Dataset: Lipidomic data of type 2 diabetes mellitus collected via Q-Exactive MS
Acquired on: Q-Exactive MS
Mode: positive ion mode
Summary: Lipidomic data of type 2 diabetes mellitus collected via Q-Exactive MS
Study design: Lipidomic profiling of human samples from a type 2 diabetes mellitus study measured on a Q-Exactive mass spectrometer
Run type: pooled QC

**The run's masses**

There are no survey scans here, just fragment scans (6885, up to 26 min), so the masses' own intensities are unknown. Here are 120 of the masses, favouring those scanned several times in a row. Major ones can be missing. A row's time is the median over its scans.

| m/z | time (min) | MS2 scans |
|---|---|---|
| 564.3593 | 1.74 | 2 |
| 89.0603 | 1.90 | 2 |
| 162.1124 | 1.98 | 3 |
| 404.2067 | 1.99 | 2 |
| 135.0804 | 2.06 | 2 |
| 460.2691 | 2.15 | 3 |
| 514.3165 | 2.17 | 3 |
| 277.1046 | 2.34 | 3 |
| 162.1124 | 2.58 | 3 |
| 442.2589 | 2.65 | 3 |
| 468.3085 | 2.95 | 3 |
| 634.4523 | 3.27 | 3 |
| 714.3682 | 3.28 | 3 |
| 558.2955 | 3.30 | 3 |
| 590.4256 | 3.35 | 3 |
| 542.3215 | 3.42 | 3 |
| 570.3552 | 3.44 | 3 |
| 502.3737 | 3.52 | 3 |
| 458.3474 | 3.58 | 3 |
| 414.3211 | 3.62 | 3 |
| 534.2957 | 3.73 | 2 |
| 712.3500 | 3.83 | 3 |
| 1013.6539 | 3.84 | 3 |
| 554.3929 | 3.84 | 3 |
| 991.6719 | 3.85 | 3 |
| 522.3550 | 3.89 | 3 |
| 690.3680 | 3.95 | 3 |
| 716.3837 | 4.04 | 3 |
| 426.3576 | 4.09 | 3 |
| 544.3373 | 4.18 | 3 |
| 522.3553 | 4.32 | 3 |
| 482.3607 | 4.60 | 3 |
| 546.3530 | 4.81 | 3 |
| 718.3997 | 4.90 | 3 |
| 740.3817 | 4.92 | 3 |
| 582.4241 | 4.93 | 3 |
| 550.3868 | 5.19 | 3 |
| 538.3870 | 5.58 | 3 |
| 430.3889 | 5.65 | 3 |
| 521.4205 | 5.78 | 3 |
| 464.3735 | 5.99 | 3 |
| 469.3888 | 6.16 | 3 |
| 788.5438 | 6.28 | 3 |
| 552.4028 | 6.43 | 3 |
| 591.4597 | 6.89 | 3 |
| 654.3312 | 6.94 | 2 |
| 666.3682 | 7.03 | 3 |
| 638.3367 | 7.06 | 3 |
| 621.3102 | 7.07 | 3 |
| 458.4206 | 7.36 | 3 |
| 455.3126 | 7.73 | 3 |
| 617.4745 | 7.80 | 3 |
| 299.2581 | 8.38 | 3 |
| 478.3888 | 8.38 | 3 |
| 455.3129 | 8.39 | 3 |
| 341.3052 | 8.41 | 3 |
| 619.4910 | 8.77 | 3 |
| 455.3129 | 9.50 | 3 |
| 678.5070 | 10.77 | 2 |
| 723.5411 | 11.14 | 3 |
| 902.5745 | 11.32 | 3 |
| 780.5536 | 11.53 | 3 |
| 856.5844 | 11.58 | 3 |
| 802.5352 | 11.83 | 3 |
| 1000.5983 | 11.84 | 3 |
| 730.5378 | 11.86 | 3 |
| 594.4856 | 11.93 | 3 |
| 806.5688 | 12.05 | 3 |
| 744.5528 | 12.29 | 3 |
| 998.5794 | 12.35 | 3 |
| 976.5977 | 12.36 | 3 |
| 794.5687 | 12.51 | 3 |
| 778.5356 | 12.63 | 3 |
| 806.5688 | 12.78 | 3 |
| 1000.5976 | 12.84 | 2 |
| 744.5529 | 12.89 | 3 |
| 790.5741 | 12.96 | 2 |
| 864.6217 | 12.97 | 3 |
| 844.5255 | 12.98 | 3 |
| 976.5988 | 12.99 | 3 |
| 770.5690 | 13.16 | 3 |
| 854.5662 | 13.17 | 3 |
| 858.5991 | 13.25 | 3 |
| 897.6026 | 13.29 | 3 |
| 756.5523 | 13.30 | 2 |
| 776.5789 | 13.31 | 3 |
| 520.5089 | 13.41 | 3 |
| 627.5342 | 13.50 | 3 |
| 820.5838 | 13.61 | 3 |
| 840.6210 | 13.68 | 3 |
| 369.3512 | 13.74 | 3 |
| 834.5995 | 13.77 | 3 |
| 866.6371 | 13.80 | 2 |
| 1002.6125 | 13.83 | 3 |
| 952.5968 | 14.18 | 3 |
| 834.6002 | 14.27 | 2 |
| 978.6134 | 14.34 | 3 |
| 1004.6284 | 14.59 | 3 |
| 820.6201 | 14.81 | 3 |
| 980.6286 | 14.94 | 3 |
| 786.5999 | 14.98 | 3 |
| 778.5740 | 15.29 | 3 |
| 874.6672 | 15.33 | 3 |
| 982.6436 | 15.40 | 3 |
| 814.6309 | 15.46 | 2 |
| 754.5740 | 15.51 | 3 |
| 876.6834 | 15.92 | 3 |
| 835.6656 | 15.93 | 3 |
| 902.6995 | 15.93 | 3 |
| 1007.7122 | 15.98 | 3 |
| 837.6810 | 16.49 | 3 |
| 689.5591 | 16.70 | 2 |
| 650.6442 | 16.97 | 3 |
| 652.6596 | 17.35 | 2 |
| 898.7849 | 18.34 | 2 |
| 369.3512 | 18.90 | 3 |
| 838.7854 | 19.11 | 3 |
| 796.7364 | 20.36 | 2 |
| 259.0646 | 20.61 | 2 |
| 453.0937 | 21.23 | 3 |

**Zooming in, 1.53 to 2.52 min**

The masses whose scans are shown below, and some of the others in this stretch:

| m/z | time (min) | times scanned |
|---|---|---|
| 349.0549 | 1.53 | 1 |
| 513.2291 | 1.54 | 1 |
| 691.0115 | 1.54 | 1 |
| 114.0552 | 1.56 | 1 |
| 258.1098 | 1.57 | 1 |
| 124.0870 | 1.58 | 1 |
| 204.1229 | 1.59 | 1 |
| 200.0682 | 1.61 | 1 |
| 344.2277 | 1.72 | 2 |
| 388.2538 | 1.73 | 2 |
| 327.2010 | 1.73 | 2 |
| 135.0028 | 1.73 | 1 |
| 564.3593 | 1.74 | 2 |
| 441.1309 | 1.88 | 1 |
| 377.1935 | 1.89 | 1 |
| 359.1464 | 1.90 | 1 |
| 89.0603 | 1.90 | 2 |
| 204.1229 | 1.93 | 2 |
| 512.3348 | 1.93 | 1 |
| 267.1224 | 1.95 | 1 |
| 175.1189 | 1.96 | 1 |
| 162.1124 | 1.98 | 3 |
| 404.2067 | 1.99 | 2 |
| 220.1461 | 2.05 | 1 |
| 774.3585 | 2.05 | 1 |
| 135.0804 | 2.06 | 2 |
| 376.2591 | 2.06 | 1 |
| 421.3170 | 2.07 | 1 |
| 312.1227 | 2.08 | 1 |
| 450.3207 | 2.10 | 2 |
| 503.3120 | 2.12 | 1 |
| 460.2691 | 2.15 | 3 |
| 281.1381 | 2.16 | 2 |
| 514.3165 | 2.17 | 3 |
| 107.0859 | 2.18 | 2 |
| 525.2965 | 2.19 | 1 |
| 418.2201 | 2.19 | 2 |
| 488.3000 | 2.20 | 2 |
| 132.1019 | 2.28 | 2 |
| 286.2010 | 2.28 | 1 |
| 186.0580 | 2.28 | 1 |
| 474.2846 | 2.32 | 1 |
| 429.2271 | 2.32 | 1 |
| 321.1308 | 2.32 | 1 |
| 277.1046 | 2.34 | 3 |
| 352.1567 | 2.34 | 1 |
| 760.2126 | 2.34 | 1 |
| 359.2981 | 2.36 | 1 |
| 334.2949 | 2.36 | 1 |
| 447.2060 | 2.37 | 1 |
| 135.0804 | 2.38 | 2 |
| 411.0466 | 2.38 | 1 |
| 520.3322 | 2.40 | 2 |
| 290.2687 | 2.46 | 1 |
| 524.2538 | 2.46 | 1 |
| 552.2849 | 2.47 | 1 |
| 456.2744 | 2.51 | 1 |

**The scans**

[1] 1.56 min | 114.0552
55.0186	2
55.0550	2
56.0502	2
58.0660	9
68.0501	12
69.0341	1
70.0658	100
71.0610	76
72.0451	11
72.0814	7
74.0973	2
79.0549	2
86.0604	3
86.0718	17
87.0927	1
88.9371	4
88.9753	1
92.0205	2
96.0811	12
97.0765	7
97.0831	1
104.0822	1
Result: Ion formula probably C5H8NO2+. Estimated probability 0.56.
Annotated peaks:
  58.0660 C3H8N+ (loss of C2O2)
  68.0501 C4H6N+ (loss of CH2O2)
  70.0658 C4H8N+ (loss of CO2)
  72.0451 C3H6NO+ (loss of C2H2O)

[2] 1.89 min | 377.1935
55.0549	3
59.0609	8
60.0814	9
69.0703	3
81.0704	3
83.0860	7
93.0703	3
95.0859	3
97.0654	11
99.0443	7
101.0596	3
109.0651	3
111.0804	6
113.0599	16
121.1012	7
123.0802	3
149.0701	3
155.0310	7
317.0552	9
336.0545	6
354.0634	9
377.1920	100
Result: Fragments with one fitting formula: 121.1012 C9H13+, 113.0599 C6H9O2+, 111.0804 C7H11O+, 109.0651 C7H9O+, 101.0596 C5H9O2+, 99.0443 C5H7O2+, 97.0654 C6H9O+, 95.0859 C7H11+, 93.0703 C7H9+, 83.0860 C6H11+, 81.0704 C6H9+, 69.0703 C5H9+, 60.0814 C3H10N+, 59.0609 C2H7N2+, 55.0549 C4H7+. Formula: undetermined. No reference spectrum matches.

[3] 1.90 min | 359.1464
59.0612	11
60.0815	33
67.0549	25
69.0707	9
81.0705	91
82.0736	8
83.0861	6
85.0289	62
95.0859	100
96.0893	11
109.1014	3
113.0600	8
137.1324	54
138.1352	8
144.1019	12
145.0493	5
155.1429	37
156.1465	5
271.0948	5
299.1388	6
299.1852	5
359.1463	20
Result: Ion formula probably C18H24NaO6+. Estimated probability 0.54.
Annotated peaks:
  67.0549 C5H7+
  69.0707 C5H9+
  81.0705 C6H9+
  83.0861 C6H11+
  85.0289 C4H5O2+
  95.0859 C7H11+
  113.0600 C6H9O2+
  137.1324 C10H17+
  145.0493 C6H9O4+
  155.1429 C10H19O+
  271.0948 C14H16NaO4+ (loss of C4H8O2)
  359.1463 C18H24NaO6+ precursor

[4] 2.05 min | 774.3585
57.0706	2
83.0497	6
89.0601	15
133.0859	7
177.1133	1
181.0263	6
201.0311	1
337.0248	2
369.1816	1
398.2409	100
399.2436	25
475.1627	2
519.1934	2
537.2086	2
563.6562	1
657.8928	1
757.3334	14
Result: Mass differences fit NH3 to 757.3334. Fragments with one fitting formula: 133.0859 C6H13O3+, 89.0601 C4H9O2+, 83.0497 C5H7O+. Formula: undetermined. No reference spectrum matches.

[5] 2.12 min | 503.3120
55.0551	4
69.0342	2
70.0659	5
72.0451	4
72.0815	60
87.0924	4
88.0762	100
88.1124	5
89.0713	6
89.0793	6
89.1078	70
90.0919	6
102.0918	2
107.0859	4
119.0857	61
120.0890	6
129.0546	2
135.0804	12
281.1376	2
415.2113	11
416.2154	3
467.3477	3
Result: Fragments with one fitting formula: 135.0804 C9H11O+, 119.0857 C9H11+, 90.0919 C4H12NO+, 89.1078 C4H13N2+, 89.0713 C3H9N2O+, 88.1124 C5H14N+, 88.0762 C4H10NO+, 72.0815 C4H10N+. Formula candidates: C28H43N2O6+ 0.17. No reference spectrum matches.

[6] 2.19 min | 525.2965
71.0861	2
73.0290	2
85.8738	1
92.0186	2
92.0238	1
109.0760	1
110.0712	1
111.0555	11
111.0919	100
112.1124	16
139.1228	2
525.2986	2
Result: Fragments with one fitting formula: 112.1124 C7H14N+, 111.0919 C6H11N2+, 111.0555 C5H7N2O+. Formula candidates: C30H41N2O6+ 0.31. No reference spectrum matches.

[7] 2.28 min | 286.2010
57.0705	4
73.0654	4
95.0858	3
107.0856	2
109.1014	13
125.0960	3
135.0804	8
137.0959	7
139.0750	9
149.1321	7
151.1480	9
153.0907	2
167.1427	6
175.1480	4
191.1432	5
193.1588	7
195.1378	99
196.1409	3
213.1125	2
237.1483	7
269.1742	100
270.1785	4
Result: Ion C15H28NO4+, likely [M+NH4]+ of C15H24O4; structure open. Estimated probability 0.99.
Annotated peaks:
  109.1014 C8H13+
  135.0804 C9H11O+
  137.0959 C9H13O+
  139.0750 C8H11O2+
  149.1321 C11H17+
  151.1480 C11H19+
  167.1427 C11H19O+
  191.1432 C13H19O+
  193.1588 C13H21O+ (loss of C2H7NO3)
  195.1378 C12H19O2+ (loss of C3H9NO2)
  237.1483 C14H21O3+

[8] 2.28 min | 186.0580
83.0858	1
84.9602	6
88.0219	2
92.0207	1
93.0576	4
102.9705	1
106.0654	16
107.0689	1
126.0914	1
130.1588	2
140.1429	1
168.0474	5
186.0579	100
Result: Ion formula probably C8H12NO2S+. Estimated probability 0.62.
Annotated peaks:
  88.0219 C3H6NS+ (loss of C5H6O2)
  93.0576 C6H7N+•
  106.0654 C7H8N+ (loss of CH4O2S)
  168.0474 C8H10NOS+ (loss of H2O)
  186.0579 C8H12NO2S+ precursor

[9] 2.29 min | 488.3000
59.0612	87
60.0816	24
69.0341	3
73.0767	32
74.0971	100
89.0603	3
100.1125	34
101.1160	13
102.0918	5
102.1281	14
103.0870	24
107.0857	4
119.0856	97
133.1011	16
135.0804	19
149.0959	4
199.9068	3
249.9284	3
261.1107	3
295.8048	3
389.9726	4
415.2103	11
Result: Fragments with one fitting formula: 135.0804 C9H11O+, 133.1011 C10H13+, 119.0856 C9H11+, 103.0870 C4H11N2O+, 102.1281 C6H16N+, 102.0918 C5H12NO+, 100.1125 C6H14N+, 74.0971 C4H12N+, 73.0767 C3H9N2+. Formula: undetermined. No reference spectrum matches.

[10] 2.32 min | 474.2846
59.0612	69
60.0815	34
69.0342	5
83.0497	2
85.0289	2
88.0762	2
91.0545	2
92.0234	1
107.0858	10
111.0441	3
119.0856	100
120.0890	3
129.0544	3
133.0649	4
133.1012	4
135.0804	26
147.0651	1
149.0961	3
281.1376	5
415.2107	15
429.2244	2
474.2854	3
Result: Fragments with one fitting formula: 119.0856 C9H11+, 107.0858 C8H11+, 69.0342 C4H5O+. Formula: undetermined. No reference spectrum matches.

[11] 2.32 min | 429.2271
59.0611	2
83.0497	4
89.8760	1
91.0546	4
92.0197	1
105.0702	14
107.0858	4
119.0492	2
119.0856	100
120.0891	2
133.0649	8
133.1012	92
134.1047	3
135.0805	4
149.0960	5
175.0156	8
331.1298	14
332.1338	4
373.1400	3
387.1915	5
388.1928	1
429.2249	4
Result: Formula candidates: C25H33O6+ 0.80. If C25H33O6+: fragment formulas: 149.0960 C10H13O+, 135.0805 C9H11O+, 133.1012 C10H13+, 133.0649 C9H9O+, 119.0856 C9H11+, 105.0702 C8H9+, 91.0546 C7H7+. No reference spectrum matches.

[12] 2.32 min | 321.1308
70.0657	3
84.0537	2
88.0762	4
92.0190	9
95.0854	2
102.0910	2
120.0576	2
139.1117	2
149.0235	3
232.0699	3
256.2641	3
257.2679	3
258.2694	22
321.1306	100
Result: Fragments with one fitting formula: 139.1117 C9H15O+, 95.0854 C7H11+, 88.0762 C4H10NO+, 70.0657 C4H8N+. Formula: undetermined. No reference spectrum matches.

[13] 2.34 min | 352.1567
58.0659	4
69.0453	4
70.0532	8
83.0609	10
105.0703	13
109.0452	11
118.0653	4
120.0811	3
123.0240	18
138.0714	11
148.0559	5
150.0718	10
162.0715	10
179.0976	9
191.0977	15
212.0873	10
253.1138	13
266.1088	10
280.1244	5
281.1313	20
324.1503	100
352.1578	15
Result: Fragments with one fitting formula: 105.0703 C8H9+, 83.0609 C4H7N2+. Formula: undetermined. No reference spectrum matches.

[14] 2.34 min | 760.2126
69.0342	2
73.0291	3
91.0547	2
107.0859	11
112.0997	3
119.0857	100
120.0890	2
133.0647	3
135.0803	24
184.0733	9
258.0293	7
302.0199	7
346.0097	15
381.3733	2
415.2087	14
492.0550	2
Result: Fragments with one fitting formula: 119.0857 C9H11+, 107.0859 C8H11+. Formula: undetermined. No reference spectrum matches.

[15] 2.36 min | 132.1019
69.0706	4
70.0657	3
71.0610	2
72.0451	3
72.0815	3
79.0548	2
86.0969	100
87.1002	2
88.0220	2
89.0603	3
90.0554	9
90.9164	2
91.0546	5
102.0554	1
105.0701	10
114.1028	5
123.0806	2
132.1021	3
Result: [M+H]+ of C6H13NO2; a weak lead is Leucine, CC(C)CC(N)C(=O)O or something close to it. Estimated probability 0.52. Class: Carboxylic acids and derivatives.
Annotated peaks:
  69.0706 C5H9+ (loss of CH5NO2)
  86.0969 C5H12N+ (loss of CH2O2)
  90.0554 C3H8NO2+ (loss of C3H6)
  132.1021 C6H14NO2+ precursor
Candidates for C6H13NO2 [M+H]+, with the chance of each:
  0.38 Leucine, CC(C)CC(N)C(=O)O
  0.09 Isoleucine, CCC(C)C(N)C(=O)O
  0.53 other

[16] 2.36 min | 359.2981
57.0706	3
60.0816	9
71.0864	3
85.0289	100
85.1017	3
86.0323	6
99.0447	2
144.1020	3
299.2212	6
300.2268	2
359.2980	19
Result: The ion is C20H40NO4+. Estimated probability 0.94. Class: Fatty Acyls. The selected precursor is its M+1 isotope peak.

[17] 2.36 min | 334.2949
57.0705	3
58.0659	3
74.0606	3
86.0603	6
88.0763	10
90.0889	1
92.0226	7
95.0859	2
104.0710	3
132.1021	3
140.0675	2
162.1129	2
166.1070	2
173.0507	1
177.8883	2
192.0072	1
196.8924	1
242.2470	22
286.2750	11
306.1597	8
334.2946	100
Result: Ion C18H40NO4+, likely [M]+ of C18H40NO4; structure open. Estimated probability 0.74. Class: Organonitrogen compounds.
Annotated peaks:
  57.0705 C4H9+
  58.0659 C3H8N+
  74.0606 C3H8NO+
  86.0603 C4H8NO+
  88.0763 C4H10NO+
  95.0859 C7H11+
  104.0710 C4H10NO2+
  132.1021 C6H14NO2+
  162.1129 C7H16NO3+
  166.1070 C6H16NO4+
  286.2750 C17H36NO2+ (loss of CH4O2)
  334.2946 C18H40NO4+ precursor
Candidates for C18H40NO4 [M]+, with the chance of each:
  0.12 CCCCCCCCCCCC[N+](CO)(CCO)CC(O)CO (in silico)
  0.03 CCCCCCCCCCCC[N+](CCO)(CCO)CC(O)O (in silico)
  0.85 other

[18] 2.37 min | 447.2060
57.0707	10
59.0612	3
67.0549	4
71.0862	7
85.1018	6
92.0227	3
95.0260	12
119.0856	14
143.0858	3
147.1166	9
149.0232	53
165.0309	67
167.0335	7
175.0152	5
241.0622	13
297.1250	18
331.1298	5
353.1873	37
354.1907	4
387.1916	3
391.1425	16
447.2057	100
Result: Fragments with one fitting formula: 119.0856 C9H11+, 85.1018 C6H13+, 71.0862 C5H11+, 67.0549 C5H7+. Formula: undetermined. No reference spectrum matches.

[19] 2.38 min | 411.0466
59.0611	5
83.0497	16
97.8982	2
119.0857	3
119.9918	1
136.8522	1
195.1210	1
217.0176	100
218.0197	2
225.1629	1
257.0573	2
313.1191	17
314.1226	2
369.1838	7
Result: Formula candidates: C11H17N4O9P2+ 0.52. The first would be C11H16N4O9P2 as [M+H]+. If C11H17N4O9P2+: peaks explained: 83.0497 C5H7O+, 59.0611 C2H7N2+. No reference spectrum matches.

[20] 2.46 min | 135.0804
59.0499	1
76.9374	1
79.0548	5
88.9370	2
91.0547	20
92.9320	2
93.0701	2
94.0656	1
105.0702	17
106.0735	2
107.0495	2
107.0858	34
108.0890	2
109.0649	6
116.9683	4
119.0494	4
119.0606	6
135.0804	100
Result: The ion is C9H11O+. Estimated probability 1.00.
Annotated peaks:
  79.0548 C6H7+ (loss of C3H4O)
  91.0547 C7H7+ (loss of C2H4O)
  93.0701 C7H9+ (loss of C2H2O)
  105.0702 C8H9+ (loss of CH2O)
  107.0495 C7H7O+ (loss of C2H4)
  107.0858 C8H11+ (loss of CO)
  109.0649 C7H9O+ (loss of C2H2)
  119.0494 C8H7O+ (loss of CH4)
  135.0804 C9H11O+ precursor

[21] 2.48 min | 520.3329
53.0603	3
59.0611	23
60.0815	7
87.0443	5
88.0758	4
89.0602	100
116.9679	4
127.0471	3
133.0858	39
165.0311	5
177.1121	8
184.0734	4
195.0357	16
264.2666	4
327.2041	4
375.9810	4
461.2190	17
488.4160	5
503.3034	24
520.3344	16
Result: Tentatively undecaethylene glycol, OCCOCCOCCOCCOCCOCCOCCOCCOCCOCCOCCO (C22H46O12, [M+NH4]+). This scan alone may not settle the call. Estimated probability 0.69.
Annotated peaks:
  87.0443 C4H7O2+
  89.0602 C4H9O2+
  133.0858 C6H13O3+
  177.1121 C8H17O4+
  520.3344 C22H50NO12+ precursor
Candidates for C22H46O12 [M+NH4]+, with the chance of each:
  0.69 undecaethylene glycol, OCCOCCOCCOCCOCCOCCOCCOCCOCCOCCOCCO
  0.31 other

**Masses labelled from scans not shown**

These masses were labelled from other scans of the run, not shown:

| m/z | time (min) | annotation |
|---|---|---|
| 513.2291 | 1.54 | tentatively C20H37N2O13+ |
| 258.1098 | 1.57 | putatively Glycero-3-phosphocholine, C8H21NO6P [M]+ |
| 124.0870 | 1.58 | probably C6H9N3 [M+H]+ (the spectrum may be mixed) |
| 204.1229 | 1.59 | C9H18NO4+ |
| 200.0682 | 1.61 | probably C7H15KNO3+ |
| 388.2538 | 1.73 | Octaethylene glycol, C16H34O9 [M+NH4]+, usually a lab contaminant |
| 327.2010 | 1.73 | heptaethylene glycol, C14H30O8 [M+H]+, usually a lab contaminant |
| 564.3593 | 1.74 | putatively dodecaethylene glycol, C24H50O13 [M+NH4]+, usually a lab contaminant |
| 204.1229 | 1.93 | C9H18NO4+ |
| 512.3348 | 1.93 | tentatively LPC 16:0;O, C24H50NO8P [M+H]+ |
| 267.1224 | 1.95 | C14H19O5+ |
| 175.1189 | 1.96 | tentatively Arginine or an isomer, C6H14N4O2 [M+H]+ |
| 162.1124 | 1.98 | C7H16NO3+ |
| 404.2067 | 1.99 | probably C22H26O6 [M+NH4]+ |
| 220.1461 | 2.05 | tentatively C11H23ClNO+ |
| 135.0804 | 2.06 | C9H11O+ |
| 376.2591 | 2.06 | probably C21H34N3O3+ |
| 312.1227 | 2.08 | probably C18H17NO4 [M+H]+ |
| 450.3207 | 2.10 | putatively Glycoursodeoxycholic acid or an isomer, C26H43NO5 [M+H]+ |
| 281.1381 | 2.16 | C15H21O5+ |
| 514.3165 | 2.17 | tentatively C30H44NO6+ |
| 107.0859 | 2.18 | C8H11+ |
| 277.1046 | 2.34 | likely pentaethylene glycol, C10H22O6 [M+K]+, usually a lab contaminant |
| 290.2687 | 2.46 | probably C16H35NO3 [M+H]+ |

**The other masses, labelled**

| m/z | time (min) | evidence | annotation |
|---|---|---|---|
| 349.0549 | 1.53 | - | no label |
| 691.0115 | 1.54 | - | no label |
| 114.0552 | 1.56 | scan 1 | tentatively C5H8NO2+ |
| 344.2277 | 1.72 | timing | probably [M+NH4]+ of the molecule that gives 327.2010 (heptaethylene glycol), usually a lab contaminant |
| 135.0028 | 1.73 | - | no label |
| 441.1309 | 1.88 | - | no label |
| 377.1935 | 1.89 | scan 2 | no label |
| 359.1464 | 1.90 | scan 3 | tentatively C18H24NaO6+ |
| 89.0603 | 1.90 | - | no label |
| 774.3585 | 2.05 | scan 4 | no label |
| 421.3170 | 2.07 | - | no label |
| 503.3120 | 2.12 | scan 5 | no label |
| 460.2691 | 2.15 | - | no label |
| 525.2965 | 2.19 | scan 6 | no label |
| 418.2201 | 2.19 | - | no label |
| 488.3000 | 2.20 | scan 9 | no label |
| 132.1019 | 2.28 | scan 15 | tentatively Leucine or an isomer, C6H13NO2 [M+H]+ |
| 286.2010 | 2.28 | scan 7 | probably C15H24O4 [M+NH4]+ |
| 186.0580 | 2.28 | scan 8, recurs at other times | tentatively C8H12NO2S+ (perhaps background, or a peak's tail) |
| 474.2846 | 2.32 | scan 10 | no label |
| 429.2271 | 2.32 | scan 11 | no label |
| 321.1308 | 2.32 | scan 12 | no label |
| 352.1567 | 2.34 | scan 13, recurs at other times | no label (perhaps background, or a peak's tail) |
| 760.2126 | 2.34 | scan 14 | no label |
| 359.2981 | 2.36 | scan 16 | perhaps an isotope peak of C20H40NO4+ |
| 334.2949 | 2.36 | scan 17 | probably C18H40NO4 [M]+ |
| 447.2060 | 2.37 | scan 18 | no label |
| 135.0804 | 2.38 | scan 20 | C9H11O+ |
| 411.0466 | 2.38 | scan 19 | no label |
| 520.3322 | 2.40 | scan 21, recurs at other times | tentatively undecaethylene glycol, C22H46O12 [M+NH4]+, usually a lab contaminant (perhaps background, or a peak's tail) |
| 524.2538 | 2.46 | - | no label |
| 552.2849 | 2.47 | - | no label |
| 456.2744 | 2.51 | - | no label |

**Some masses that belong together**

- At 1.73 min, 2 masses probably come from one molecule, heptaethylene glycol (C14H30O8), usually a lab contaminant: 327.2010 [M+H]+ and 344.2277 [M+NH4]+.